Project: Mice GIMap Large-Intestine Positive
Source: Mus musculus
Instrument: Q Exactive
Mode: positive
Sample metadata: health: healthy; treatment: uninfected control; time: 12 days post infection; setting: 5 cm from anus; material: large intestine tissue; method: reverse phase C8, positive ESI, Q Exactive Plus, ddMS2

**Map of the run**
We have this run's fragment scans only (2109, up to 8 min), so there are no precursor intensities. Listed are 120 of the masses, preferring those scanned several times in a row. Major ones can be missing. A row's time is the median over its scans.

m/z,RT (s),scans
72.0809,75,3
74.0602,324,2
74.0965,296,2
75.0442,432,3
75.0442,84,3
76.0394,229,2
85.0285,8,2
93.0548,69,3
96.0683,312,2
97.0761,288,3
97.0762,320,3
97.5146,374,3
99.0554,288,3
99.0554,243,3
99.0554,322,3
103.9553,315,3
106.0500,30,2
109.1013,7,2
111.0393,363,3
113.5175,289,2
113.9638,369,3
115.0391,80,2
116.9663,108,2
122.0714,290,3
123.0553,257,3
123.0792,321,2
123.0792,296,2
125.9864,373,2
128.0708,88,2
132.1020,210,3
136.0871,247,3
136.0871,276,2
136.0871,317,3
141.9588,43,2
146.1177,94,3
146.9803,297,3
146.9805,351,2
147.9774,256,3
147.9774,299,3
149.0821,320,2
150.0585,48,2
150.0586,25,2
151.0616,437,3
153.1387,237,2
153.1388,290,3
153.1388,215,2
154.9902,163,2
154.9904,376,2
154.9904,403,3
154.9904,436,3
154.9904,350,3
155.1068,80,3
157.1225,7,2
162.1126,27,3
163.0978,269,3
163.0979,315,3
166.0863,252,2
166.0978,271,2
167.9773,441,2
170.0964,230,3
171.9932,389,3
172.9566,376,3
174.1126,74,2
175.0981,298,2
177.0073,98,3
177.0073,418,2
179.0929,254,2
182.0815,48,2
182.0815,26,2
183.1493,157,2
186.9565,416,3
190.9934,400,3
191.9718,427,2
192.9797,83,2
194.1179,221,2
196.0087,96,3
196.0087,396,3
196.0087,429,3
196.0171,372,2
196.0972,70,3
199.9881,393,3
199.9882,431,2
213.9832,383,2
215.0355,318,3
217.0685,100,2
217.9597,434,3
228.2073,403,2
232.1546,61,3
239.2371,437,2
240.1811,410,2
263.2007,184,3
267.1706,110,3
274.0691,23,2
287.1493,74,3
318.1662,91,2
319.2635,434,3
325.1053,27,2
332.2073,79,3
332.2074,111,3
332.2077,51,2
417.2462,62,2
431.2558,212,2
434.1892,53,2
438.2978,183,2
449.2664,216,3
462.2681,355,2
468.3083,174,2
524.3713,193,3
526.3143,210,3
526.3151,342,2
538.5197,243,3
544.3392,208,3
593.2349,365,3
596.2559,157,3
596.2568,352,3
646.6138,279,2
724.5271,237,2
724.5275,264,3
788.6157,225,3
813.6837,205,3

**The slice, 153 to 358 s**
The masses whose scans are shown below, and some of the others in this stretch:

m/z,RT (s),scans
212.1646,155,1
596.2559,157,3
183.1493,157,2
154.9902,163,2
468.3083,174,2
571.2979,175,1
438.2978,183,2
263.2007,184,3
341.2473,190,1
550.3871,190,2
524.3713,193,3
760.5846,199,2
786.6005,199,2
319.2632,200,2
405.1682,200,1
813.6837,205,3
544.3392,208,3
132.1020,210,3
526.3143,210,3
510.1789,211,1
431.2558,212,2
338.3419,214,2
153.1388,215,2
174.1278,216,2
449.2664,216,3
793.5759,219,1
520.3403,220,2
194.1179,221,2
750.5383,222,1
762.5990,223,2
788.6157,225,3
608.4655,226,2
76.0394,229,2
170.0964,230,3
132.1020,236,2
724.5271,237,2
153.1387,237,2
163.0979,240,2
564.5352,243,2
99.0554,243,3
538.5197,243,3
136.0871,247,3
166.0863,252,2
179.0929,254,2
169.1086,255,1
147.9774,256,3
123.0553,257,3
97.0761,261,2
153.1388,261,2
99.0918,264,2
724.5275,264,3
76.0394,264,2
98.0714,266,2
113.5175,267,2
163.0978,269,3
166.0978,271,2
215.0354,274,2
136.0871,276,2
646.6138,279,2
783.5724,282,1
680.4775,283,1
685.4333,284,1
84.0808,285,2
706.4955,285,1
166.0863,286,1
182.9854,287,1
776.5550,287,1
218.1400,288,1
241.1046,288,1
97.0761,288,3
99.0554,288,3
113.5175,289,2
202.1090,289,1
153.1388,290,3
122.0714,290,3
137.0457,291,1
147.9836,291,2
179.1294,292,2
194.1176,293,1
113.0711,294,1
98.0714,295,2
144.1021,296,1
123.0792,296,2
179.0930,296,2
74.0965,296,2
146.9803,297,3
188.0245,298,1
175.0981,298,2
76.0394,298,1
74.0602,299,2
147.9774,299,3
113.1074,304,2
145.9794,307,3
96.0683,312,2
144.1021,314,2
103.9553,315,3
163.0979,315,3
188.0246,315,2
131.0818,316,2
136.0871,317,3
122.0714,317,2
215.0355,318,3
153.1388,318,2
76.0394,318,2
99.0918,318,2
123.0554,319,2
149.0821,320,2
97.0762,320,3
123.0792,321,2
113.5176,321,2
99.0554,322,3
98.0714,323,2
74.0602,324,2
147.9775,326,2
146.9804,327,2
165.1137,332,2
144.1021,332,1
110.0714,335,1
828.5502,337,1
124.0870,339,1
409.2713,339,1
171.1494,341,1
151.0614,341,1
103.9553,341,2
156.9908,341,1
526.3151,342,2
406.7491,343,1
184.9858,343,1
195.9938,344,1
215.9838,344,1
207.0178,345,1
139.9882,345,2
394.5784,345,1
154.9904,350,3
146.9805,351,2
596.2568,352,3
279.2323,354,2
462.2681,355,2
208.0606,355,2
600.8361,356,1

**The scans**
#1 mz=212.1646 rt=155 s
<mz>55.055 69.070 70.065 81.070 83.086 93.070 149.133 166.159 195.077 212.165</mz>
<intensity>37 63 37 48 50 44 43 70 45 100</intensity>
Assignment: Ion formula C12H22NO2+; adduct and structure open. This scan alone may not settle the call.
Annotated peaks:
  m/z 55.055 C4H7+
  m/z 69.070 C5H9+
  m/z 70.065 C4H8N+
  m/z 81.070 C6H9+
  m/z 83.086 C6H11+
  m/z 93.070 C7H9+
  m/z 149.133 C11H17+ (loss of CH5NO2)
  m/z 166.159 C11H20N+ (loss of CH2O2)
  m/z 212.165 C12H22NO2+ precursor

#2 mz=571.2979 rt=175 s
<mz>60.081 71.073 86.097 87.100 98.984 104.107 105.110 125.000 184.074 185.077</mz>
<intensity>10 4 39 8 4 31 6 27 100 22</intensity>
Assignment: Tentative composition C24H48N2O11P+.
Annotated peaks:
  m/z 60.081 C3H10N+
  m/z 86.097 C5H12N+
  m/z 98.984 H4O4P+
  m/z 104.107 C5H14NO+
  m/z 125.000 C2H6O4P+
  m/z 184.074 C5H15NO4P+

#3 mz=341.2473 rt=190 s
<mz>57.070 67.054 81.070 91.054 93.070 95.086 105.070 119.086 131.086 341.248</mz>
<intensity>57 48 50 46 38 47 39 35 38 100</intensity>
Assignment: Tentative composition C23H33O2+.
Annotated peaks:
  m/z 57.070 C4H9+
  m/z 67.054 C5H7+
  m/z 81.070 C6H9+
  m/z 91.054 C7H7+
  m/z 93.070 C7H9+
  m/z 95.086 C7H11+
  m/z 105.070 C8H9+
  m/z 119.086 C9H11+
  m/z 131.086 C10H11+
  m/z 341.248 C23H33O2+ precursor

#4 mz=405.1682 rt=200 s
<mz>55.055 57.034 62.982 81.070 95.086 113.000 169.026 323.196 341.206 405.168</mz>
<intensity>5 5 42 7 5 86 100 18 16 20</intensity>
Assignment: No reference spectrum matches. Formula: undetermined. By mass alone: 95.086 C7H11+, 81.070 C6H9+, 57.034 C3H5O+.

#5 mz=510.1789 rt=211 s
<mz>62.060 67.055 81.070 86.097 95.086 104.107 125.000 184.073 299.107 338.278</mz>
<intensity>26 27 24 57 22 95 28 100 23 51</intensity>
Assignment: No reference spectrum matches. Formula: undetermined. By mass alone: 104.107 C5H14NO+, 95.086 C7H11+, 86.097 C5H12N+, 81.070 C6H9+, 67.055 C5H7+, 62.060 C2H8NO+. Possible markers: 104.107 (choline).

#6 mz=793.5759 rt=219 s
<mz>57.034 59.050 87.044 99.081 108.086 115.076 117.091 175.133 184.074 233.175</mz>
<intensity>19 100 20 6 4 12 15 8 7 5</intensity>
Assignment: Tentative composition C46H82O8P+. This ion alone may not settle the call.
Annotated peaks:
  m/z 57.034 C3H5O+
  m/z 59.050 C3H7O+
  m/z 87.044 C4H7O2+
  m/z 99.081 C6H11O+
  m/z 115.076 C6H11O2+
  m/z 117.091 C6H13O2+
  m/z 175.133 C9H19O3+
  m/z 233.175 C12H25O4+

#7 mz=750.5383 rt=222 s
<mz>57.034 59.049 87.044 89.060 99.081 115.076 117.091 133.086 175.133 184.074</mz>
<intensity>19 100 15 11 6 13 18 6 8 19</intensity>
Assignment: Tentatively the lipid PE O-36:3 (C41H78NO7P, [M+Na]+). This ion alone may not settle the call.
Annotated peaks:
  m/z 57.034 C3H5O+
  m/z 59.049 C3H7O+
  m/z 87.044 C4H7O2+
  m/z 99.081 C6H11O+
  m/z 115.076 C6H11O2+
  m/z 117.091 C6H13O2+
  m/z 175.133 C9H19O3+

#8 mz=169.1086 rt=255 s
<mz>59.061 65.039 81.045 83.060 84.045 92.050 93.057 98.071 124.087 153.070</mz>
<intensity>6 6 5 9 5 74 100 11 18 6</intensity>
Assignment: Tentative composition C7H13N4O+.
Annotated peaks:
  m/z 59.061 C2H7N2+
  m/z 65.039 C5H5+
  m/z 81.045 C4H5N2+ (loss of C3H8N2O)
  m/z 83.060 C4H7N2+ (loss of C3H6N2O)
  m/z 84.045 C4H6NO+ (loss of C3H7N3)
  m/z 92.050 C6H6N+ (loss of CH7N3O)
  m/z 93.057 C6H7N+•
  m/z 98.071 C4H8N3+ (loss of C3H5NO)
  m/z 124.087 C6H10N3+ (loss of CH3NO)

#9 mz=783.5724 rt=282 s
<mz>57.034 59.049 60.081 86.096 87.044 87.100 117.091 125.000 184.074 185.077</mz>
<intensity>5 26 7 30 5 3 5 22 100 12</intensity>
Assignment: Tentative composition C42H82NNaO8P+. The selected precursor is its M+1 isotope peak.

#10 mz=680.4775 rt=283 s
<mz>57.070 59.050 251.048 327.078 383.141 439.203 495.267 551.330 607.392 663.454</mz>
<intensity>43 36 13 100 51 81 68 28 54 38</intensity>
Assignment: Likely Tris(2,4-di-tert-butylphenyl)phosphate, CC(C)(C)c1ccc(OP(=O)(Oc2ccc(C(C)(C)C)cc2C(C)(C)C)Oc2ccc(C(C)(C)C)cc2C(C)(C)C)c(C(C)(C)C)c1 (C42H63O4P, [M+NH4]+).
Chance of each structure for C42H63O4P [M+NH4]+:
  Tris(2,4-di-tert-butylphenyl)phosphate, CC(C)(C)c1ccc(OP(=O)(Oc2ccc(C(C)(C)C)cc2C(C)(C)C)Oc2ccc(C(C)(C)C)cc2C(C)(C)C)c(C(C)(C)C)c1 (0.71)
  other (0.29)
Annotated peaks:
  m/z 57.070 C4H9+ (piece *C(C)(C)C)
  m/z 59.050 C3H7O+
  m/z 251.048 C12H12O4P+
  m/z 327.078 C18H16O4P+
  m/z 383.141 C22H24O4P+
  m/z 439.203 C26H32O4P+
  m/z 495.267 C30H40O4P+
  m/z 551.330 C34H48O4P+
  m/z 607.392 C38H56O4P+ (loss of C4H11N)
  m/z 663.454 C42H64O4P+ (loss of NH3)

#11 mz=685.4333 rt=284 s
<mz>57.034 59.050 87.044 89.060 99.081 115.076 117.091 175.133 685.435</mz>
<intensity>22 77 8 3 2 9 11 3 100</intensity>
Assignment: Appears at about the same time as scan 10, and the two masses fit one molecule, C42H63O4P, as [M+NH4]+ there and [M+Na]+ here. Tentatively Tris(2,4-di-tert-butylphenyl)phosphate, CC(C)(C)c1ccc(OP(=O)(Oc2ccc(C(C)(C)C)cc2C(C)(C)C)Oc2ccc(C(C)(C)C)cc2C(C)(C)C)c(C(C)(C)C)c1 (C42H63O4P, [M+Na]+). This ion alone may not settle the call.
Annotated peaks:
  m/z 57.034 C3H5O+
  m/z 59.050 C3H7O+
  m/z 685.435 C42H63NaO4P+ precursor

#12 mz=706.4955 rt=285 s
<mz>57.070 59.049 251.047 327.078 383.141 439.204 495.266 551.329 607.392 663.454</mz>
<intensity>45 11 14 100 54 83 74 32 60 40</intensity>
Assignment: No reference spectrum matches. Formula: undetermined. By mass alone: 59.049 C3H7O+, 57.070 C4H9+.

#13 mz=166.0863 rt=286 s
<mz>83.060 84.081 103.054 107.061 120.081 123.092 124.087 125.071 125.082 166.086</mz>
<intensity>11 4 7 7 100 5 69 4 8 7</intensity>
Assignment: Likely Phenylalanine, NC(Cc1ccccc1)C(=O)O (C9H11NO2, [M+H]+). Likely class: Carboxylic acids and derivatives.
Chance of each structure for C9H11NO2 [M+H]+:
  Phenylalanine, NC(Cc1ccccc1)C(=O)O (0.88)
  other (0.12)
Annotated peaks:
  m/z 103.054 C8H7+ (loss of CH5NO2)
  m/z 120.081 C8H10N+ phenylalanine immonium
  m/z 166.086 C9H12NO2+ precursor

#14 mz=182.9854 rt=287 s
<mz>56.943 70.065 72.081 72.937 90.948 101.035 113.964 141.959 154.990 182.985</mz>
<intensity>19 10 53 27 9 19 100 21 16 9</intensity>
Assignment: Probably not a sample metabolite as such: iron adduct ion, FeC5H7N2O2+.

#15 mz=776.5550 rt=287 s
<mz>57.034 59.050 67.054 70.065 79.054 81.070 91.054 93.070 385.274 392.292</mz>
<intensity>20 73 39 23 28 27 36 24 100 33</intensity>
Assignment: Tentative composition C45H79NO7P+.
Annotated peaks:
  m/z 57.034 C3H5O+
  m/z 59.050 C3H7O+
  m/z 67.054 C5H7+
  m/z 70.065 C4H8N+
  m/z 79.054 C6H7+
  m/z 81.070 C6H9+
  m/z 91.054 C7H7+
  m/z 93.070 C7H9+
  m/z 385.274 C25H37O3+
  m/z 392.292 C20H43NO4P+

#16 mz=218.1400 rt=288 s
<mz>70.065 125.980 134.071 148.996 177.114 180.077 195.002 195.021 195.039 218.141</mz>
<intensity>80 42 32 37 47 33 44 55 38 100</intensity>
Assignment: Ion formula C11H16N5+; adduct and structure open. This scan alone may not settle the call.
Annotated peaks:
  m/z 70.065 C4H8N+
  m/z 134.071 C7H8N3+ (loss of C4H8N2)
  m/z 218.141 C11H16N5+ precursor

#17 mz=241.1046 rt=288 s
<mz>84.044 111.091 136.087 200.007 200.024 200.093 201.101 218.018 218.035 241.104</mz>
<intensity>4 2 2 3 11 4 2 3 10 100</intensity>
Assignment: Tentative composition C10H18NaO5+. This scan alone may not settle the call.

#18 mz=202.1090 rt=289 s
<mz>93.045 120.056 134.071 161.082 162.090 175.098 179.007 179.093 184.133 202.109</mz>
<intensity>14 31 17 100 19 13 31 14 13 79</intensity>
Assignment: Tentative composition C10H12N5+.
Annotated peaks:
  m/z 93.045 C5H5N2+
  m/z 120.056 C6H6N3+ (loss of C4H6N2)
  m/z 134.071 C7H8N3+ (loss of C3H4N2)
  m/z 161.082 C8H9N4+ (loss of C2H3N)
  m/z 162.090 C8H10N4+•
  m/z 175.098 C9H11N4+ (loss of HCN)
  m/z 202.109 C10H12N5+ precursor

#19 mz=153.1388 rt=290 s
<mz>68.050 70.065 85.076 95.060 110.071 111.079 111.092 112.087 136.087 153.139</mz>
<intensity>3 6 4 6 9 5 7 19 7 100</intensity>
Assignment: Ion formula C9H17N2+; adduct and structure open.

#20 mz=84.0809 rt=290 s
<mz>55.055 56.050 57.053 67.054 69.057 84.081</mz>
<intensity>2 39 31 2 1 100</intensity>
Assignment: C5H10N+; most likely C5H9N as [M+H]+. No structure assigned.
Annotated peaks:
  m/z 55.055 C4H7+ (loss of CH3N)
  m/z 56.050 C3H6N+ (loss of C2H4)
  m/z 67.054 C5H7+ (loss of NH3)
  m/z 84.081 C5H10N+ precursor

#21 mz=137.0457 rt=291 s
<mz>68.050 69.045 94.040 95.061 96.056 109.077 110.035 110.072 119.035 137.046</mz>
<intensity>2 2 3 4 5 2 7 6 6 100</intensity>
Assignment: Tentatively Hypoxanthine, Oc1ncnc2nc[nH]c12 (C5H4N4O, [M+H]+).

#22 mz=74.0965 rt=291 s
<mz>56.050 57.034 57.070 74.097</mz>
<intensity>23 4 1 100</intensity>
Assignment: Tentative composition C4H12N+.

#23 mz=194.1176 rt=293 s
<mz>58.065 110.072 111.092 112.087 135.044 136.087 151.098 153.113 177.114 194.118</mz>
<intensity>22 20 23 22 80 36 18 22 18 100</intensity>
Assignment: C11H16NO2+; most likely C11H15NO2 as [M+H]+. No structure assigned.

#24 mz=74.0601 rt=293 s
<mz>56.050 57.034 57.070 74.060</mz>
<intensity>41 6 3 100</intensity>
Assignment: Tentatively Aminoacetone, CC(=O)CN (C3H7NO, [M+H]+).
Chance of each structure for C3H7NO [M+H]+:
  Aminoacetone, CC(=O)CN (0.52)
  other (0.48)
Annotated peaks:
  m/z 56.050 C3H6N+ (loss of H2O)
  m/z 57.034 C3H5O+ (loss of NH3)
  m/z 74.060 C3H8NO+ precursor

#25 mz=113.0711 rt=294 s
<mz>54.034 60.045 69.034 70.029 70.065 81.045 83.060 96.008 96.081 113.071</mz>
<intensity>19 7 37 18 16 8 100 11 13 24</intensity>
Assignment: C5H9N2O+; most likely C5H8N2O as [M+H]+. No structure assigned.
Chance of each structure for C5H8N2O [M+H]+:
  2H-pyrimidin-1-ylmethanol, OCN1C=CC=NC1 (0.13)
  other (0.87)
Annotated peaks:
  m/z 54.034 C3H4N+ (loss of C2H5NO)
  m/z 60.045 C2H6NO+ (loss of C3H3N)
  m/z 69.034 C4H5O+ (loss of CH4N2)
  m/z 70.029 C3H4NO+ (loss of C2H5N)
  m/z 70.065 C4H8N+ (loss of HNCO)
  m/z 81.045 C4H5N2+ (loss of CH4O)
  m/z 83.060 C4H7N2+ (loss of CH2O)
  m/z 113.071 C5H9N2O+ precursor

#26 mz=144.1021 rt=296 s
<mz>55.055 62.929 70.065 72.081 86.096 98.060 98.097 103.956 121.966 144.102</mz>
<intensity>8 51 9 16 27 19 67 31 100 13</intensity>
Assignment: Ion formula C7H14NO2+; adduct and structure open. Some main peaks are unassigned, so the spectrum may be mixed.

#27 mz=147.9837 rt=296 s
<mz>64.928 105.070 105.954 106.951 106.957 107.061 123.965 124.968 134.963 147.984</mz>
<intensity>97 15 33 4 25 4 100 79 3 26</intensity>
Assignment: Reads as inorganic or metal-containing ion.

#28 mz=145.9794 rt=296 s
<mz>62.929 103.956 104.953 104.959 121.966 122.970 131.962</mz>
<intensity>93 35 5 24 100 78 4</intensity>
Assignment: Reads as inorganic or metal-containing ion.

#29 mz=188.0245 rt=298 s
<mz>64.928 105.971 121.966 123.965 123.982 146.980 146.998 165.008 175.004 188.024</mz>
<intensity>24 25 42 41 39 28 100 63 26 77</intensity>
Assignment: Probably not a sample metabolite as such: iron adduct ion, FeC5H12N2O2+. This scan alone may not settle the call.

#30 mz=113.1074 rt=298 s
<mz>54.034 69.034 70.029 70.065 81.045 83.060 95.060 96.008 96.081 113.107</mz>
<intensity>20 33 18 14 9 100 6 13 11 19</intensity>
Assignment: C6H13N2+; most likely C6H12N2 as [M+H]+. No structure assigned.
Annotated peaks:
  m/z 54.034 C3H4N+ (loss of C3H9N)
  m/z 70.065 C4H8N+ (loss of C2H5N)
  m/z 83.060 C4H7N2+ (loss of C2H6)
  m/z 96.081 C6H10N+ (loss of NH3)
  m/z 113.107 C6H13N2+ precursor

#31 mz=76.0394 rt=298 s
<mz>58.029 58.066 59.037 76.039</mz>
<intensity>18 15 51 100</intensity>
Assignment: C2H6NO2+; most likely C2H5NO2 as [M+H]+. No structure assigned.
Chance of each structure for C2H5NO2 [M+H]+:
  aci-nitroethane, CC=[N+]([O-])O (0.22)
  Acetohydroxamic acid, CC(=O)NO (0.11)
  N-hydroxy-N-methylformamide, CN(O)C=O (0.04)
  N-methoxymethanimine oxide, C=[N+]([O-])OC (0.03)
  other (0.60)
Annotated peaks:
  m/z 58.029 C2H4NO+ (loss of H2O)
  m/z 76.039 C2H6NO2+ precursor

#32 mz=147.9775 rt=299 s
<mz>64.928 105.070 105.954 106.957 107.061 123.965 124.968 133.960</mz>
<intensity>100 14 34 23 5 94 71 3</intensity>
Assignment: Reads as inorganic or metal-containing ion.

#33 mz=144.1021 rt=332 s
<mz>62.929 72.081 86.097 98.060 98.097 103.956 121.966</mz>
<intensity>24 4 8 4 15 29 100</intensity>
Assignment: Tentative composition C7H14NO2+. Some main peaks are unassigned, so the spectrum may be mixed.

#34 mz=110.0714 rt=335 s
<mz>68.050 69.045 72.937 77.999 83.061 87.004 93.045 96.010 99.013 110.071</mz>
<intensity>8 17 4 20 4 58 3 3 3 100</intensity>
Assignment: C5H8N3+; most likely C5H7N3 as [M+H]+. No structure assigned.

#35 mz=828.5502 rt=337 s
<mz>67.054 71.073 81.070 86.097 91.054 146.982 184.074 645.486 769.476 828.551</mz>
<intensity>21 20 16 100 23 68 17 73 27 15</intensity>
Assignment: C46H80NNaO8P+; most likely C46H80NO8P as [M+Na]+. No structure assigned. Likely class: Glycerophospholipids.
Annotated peaks:
  m/z 67.054 C5H7+
  m/z 81.070 C6H9+
  m/z 86.097 C5H12N+
  m/z 91.054 C7H7+
  m/z 146.982 C2H5NaO4P+
  m/z 769.476 C43H71NaO8P+ (loss of C3H9N)
  m/z 828.551 C46H80NNaO8P+ precursor

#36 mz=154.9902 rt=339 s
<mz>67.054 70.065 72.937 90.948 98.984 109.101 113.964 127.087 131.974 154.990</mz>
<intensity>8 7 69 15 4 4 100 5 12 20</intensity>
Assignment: Reads as inorganic or metal-containing ion.

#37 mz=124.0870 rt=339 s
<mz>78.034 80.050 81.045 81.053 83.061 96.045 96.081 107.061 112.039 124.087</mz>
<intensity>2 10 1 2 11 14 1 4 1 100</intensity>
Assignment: Ion formula C6H10N3+; adduct and structure open. May be an in-source fragment.
Annotated peaks:
  m/z 78.034 C5H4N+ (loss of CH6N2)
  m/z 80.050 C5H6N+ (loss of CH4N2)
  m/z 81.045 C4H5N2+ (loss of C2H5N)
  m/z 83.061 C4H7N2+ (loss of C2H3N)
  m/z 107.061 C6H7N2+ (loss of NH3)
  m/z 124.087 C6H10N3+ precursor

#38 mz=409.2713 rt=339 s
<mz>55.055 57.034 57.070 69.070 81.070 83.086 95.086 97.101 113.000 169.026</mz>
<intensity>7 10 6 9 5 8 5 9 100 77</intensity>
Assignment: C20H42O6P+; most likely C20H41O6P as [M+H]+. No structure assigned.
Chance of each structure for C20H41O6P [M+H]+:
  CCCCCCCCCCCCCCCC1OCC(COP(=O)(O)OC)O1 (in silico) (0.19)
  other (0.81)
Annotated peaks:
  m/z 55.055 C4H7+
  m/z 57.034 C3H5O+
  m/z 57.070 C4H9+
  m/z 69.070 C5H9+
  m/z 81.070 C6H9+
  m/z 83.086 C6H11+
  m/z 95.086 C7H11+
  m/z 97.101 C7H13+
  m/z 113.000 CH6O4P+
  m/z 169.026 C4H10O5P+

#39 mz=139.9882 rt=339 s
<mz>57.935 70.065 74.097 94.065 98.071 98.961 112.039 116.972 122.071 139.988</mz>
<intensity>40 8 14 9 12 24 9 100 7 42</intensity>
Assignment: Reads as inorganic or metal-containing ion. This scan alone may not settle the call.

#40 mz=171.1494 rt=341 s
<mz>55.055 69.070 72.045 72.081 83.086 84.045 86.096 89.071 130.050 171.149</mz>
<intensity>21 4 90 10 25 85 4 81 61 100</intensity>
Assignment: C9H19N2O+; most likely C9H18N2O as [M+H]+. No structure assigned.
Annotated peaks:
  m/z 55.055 C4H7+
  m/z 69.070 C5H9+
  m/z 72.045 C3H6NO+ (loss of C6H13N)
  m/z 72.081 C4H10N+ (loss of C5H9NO)
  m/z 83.086 C6H11+ (loss of C3H8N2O)
  m/z 84.045 C4H6NO+ (loss of C5H13N)
  m/z 86.096 C5H12N+ (loss of C4H7NO)
  m/z 89.071 C3H9N2O+ (loss of C6H10)
  m/z 171.149 C9H19N2O+ precursor

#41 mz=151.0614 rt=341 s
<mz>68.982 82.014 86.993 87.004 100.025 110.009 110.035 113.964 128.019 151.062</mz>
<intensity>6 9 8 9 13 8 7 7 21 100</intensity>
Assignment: Ion formula C6H7N4O+; adduct and structure open.

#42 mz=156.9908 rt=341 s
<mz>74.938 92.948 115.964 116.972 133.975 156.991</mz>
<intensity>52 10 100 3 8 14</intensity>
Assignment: Reads as inorganic or metal-containing ion.

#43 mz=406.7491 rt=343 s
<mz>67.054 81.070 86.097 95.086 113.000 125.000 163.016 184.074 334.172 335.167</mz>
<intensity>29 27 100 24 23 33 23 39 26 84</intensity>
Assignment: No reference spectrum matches. Formula: undetermined. By mass alone: 95.086 C7H11+, 86.097 C5H12N+, 81.070 C6H9+, 67.054 C5H7+.

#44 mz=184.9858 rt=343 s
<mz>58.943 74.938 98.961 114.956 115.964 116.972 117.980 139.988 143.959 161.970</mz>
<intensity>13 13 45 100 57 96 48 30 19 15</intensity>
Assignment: Reads as inorganic or metal-containing ion.

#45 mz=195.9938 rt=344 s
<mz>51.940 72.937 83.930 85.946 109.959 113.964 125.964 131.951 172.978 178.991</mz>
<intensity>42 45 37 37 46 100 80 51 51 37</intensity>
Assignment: Reads as inorganic or metal-containing ion.

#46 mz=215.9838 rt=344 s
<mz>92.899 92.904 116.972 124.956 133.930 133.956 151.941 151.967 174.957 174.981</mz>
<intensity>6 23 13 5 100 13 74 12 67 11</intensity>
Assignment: Reads as inorganic or metal-containing ion.

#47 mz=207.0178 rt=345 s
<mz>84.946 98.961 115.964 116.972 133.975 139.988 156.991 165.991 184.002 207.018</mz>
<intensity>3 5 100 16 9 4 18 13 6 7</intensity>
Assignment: Reads as inorganic or metal-containing ion.

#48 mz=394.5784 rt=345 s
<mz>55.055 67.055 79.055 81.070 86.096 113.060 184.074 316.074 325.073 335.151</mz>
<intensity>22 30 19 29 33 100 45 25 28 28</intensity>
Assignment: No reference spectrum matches. Formula: undetermined. By mass alone: 113.060 C6H9O2+, 86.096 C5H12N+, 81.070 C6H9+, 79.055 C6H7+, 67.055 C5H7+, 55.055 C4H7+.

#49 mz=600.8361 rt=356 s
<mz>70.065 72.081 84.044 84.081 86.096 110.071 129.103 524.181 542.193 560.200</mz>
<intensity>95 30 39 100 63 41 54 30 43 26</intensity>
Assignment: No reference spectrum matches. Formula: undetermined. By mass alone: 129.103 C6H13N2O+, 110.071 C5H8N3+, 86.096 C5H12N+, 84.081 C5H10N+, 84.044 C4H6NO+, 72.081 C4H10N+, 70.065 C4H8N+. Possible markers: 110.071 (histidine immonium), 86.096 (leucine or isoleucine immonium), 84.081 (lysine or pipecolate immonium).

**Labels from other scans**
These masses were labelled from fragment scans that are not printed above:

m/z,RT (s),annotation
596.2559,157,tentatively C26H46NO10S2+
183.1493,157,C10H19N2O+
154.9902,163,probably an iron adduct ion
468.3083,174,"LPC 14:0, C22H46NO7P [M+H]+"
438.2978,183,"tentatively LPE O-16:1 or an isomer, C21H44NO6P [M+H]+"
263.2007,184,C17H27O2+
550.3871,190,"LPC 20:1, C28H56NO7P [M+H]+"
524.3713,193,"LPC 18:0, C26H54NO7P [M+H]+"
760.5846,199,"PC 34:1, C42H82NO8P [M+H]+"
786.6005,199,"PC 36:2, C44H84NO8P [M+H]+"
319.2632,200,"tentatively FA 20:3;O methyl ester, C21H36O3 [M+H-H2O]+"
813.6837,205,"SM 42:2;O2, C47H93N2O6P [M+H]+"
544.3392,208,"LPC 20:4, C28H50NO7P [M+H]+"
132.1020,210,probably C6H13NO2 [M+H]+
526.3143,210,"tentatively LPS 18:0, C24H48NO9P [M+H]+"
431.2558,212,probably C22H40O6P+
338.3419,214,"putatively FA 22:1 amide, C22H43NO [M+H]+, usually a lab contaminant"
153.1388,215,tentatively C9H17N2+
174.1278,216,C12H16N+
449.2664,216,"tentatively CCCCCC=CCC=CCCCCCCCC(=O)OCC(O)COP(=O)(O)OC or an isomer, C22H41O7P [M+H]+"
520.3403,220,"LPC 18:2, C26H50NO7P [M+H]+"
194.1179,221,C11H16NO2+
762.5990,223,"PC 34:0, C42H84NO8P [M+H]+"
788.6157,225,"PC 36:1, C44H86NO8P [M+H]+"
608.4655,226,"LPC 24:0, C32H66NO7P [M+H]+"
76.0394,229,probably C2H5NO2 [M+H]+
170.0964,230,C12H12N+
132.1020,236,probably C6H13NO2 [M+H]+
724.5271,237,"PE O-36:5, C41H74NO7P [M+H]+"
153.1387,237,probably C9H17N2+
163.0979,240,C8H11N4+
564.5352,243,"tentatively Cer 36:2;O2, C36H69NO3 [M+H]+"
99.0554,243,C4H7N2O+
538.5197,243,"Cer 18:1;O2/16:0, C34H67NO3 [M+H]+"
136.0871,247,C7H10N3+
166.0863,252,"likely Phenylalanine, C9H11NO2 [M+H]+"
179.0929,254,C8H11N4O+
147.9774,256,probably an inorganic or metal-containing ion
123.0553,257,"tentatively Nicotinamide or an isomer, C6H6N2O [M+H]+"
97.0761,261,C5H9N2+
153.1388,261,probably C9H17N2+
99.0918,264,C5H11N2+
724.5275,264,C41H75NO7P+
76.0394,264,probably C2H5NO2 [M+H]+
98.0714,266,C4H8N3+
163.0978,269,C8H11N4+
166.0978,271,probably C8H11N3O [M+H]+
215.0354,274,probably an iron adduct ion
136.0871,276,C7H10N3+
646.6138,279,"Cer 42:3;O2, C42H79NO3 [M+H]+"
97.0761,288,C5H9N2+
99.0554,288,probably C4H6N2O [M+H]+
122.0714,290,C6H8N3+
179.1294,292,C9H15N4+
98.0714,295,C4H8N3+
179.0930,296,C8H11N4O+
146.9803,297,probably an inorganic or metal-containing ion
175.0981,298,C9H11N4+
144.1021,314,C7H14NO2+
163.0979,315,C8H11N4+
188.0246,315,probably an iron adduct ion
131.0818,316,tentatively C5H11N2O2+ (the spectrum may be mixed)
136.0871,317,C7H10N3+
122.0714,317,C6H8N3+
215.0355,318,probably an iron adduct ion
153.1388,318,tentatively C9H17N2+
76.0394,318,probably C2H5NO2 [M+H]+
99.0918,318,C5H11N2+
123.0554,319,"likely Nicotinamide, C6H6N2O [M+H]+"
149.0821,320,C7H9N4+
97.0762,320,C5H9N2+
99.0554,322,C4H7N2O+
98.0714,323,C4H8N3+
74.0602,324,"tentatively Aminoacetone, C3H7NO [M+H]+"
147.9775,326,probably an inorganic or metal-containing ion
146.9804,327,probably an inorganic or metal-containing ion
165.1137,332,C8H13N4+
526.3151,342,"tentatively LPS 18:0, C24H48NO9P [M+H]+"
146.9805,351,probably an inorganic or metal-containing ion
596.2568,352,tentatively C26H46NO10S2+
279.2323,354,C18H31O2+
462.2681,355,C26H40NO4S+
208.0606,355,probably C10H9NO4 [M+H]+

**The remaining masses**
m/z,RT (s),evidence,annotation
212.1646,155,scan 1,probably C12H22NO2+
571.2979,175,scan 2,tentatively C24H48N2O11P+
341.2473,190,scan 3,tentatively C23H33O2+
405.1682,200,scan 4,no label
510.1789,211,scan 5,no label
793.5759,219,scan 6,tentatively C46H82O8P+
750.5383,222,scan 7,"tentatively PE O-36:3, C41H78NO7P [M+Na]+"
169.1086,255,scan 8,tentatively C7H13N4O+
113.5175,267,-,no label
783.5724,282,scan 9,perhaps an isotope peak of C42H82NNaO8P+
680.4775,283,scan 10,"likely Tris(2,4-di-tert-butylphenyl)phosphate, C42H63O4P [M+NH4]+, usually a lab contaminant"
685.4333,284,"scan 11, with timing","probably [M+Na]+ of the molecule that gives 680.4775 (likely Tris(2,4-di-tert-butylphenyl)phosphate), usually a lab contaminant"
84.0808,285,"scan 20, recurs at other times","probably C5H9N [M+H]+ (perhaps background, or a peak's tail)"
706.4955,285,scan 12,no label
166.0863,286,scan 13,"likely Phenylalanine, C9H11NO2 [M+H]+"
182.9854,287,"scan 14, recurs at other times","probably an iron adduct ion (perhaps background, or a peak's tail)"
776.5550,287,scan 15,tentatively C45H79NO7P+
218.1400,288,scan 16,probably C11H16N5+
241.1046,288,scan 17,tentatively C10H18NaO5+
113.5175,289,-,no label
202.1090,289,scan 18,tentatively C10H12N5+
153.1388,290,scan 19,probably C9H17N2+
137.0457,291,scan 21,"tentatively Hypoxanthine, C5H4N4O [M+H]+"
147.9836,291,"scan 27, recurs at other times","probably an inorganic or metal-containing ion (perhaps background, or a peak's tail)"
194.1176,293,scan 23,probably C11H15NO2 [M+H]+
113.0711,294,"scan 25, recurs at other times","probably C5H8N2O [M+H]+ (perhaps background, or a peak's tail)"
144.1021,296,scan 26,probably C7H14NO2+ (the spectrum may be mixed)
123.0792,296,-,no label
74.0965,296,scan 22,tentatively C4H12N+
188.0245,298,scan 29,probably an iron adduct ion
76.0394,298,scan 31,probably C2H5NO2 [M+H]+
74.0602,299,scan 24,"tentatively Aminoacetone, C3H7NO [M+H]+"
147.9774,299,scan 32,probably an inorganic or metal-containing ion
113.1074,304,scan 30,probably C6H12N2 [M+H]+
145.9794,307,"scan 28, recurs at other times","probably an inorganic or metal-containing ion (perhaps background, or a peak's tail)"
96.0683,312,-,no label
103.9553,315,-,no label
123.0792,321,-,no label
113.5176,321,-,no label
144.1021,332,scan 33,tentatively C7H14NO2+ (the spectrum may be mixed)
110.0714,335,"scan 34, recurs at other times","probably C5H7N3 [M+H]+ (perhaps background, or a peak's tail)"
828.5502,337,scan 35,probably C46H80NO8P [M+Na]+
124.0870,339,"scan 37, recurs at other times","C6H10N3+ (perhaps background, or a peak's tail)"
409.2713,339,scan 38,probably C20H41O6P [M+H]+
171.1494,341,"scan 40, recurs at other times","probably C9H18N2O [M+H]+ (perhaps background, or a peak's tail)"
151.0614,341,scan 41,probably C6H7N4O+
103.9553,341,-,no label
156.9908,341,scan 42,probably an inorganic or metal-containing ion
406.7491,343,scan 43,no label
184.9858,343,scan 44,probably an inorganic or metal-containing ion
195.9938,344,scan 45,probably an inorganic or metal-containing ion
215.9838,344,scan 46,probably an inorganic or metal-containing ion
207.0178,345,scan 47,probably an inorganic or metal-containing ion
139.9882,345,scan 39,probably an inorganic or metal-containing ion
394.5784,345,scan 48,no label
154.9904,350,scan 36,probably an inorganic or metal-containing ion
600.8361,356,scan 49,no label

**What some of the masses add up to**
- At 283 s, 2 masses probably come from one molecule, likely Tris(2,4-di-tert-butylphenyl)phosphate (C42H63O4P), usually a lab contaminant: 680.4775 [M+NH4]+ and 685.4333 [M+Na]+.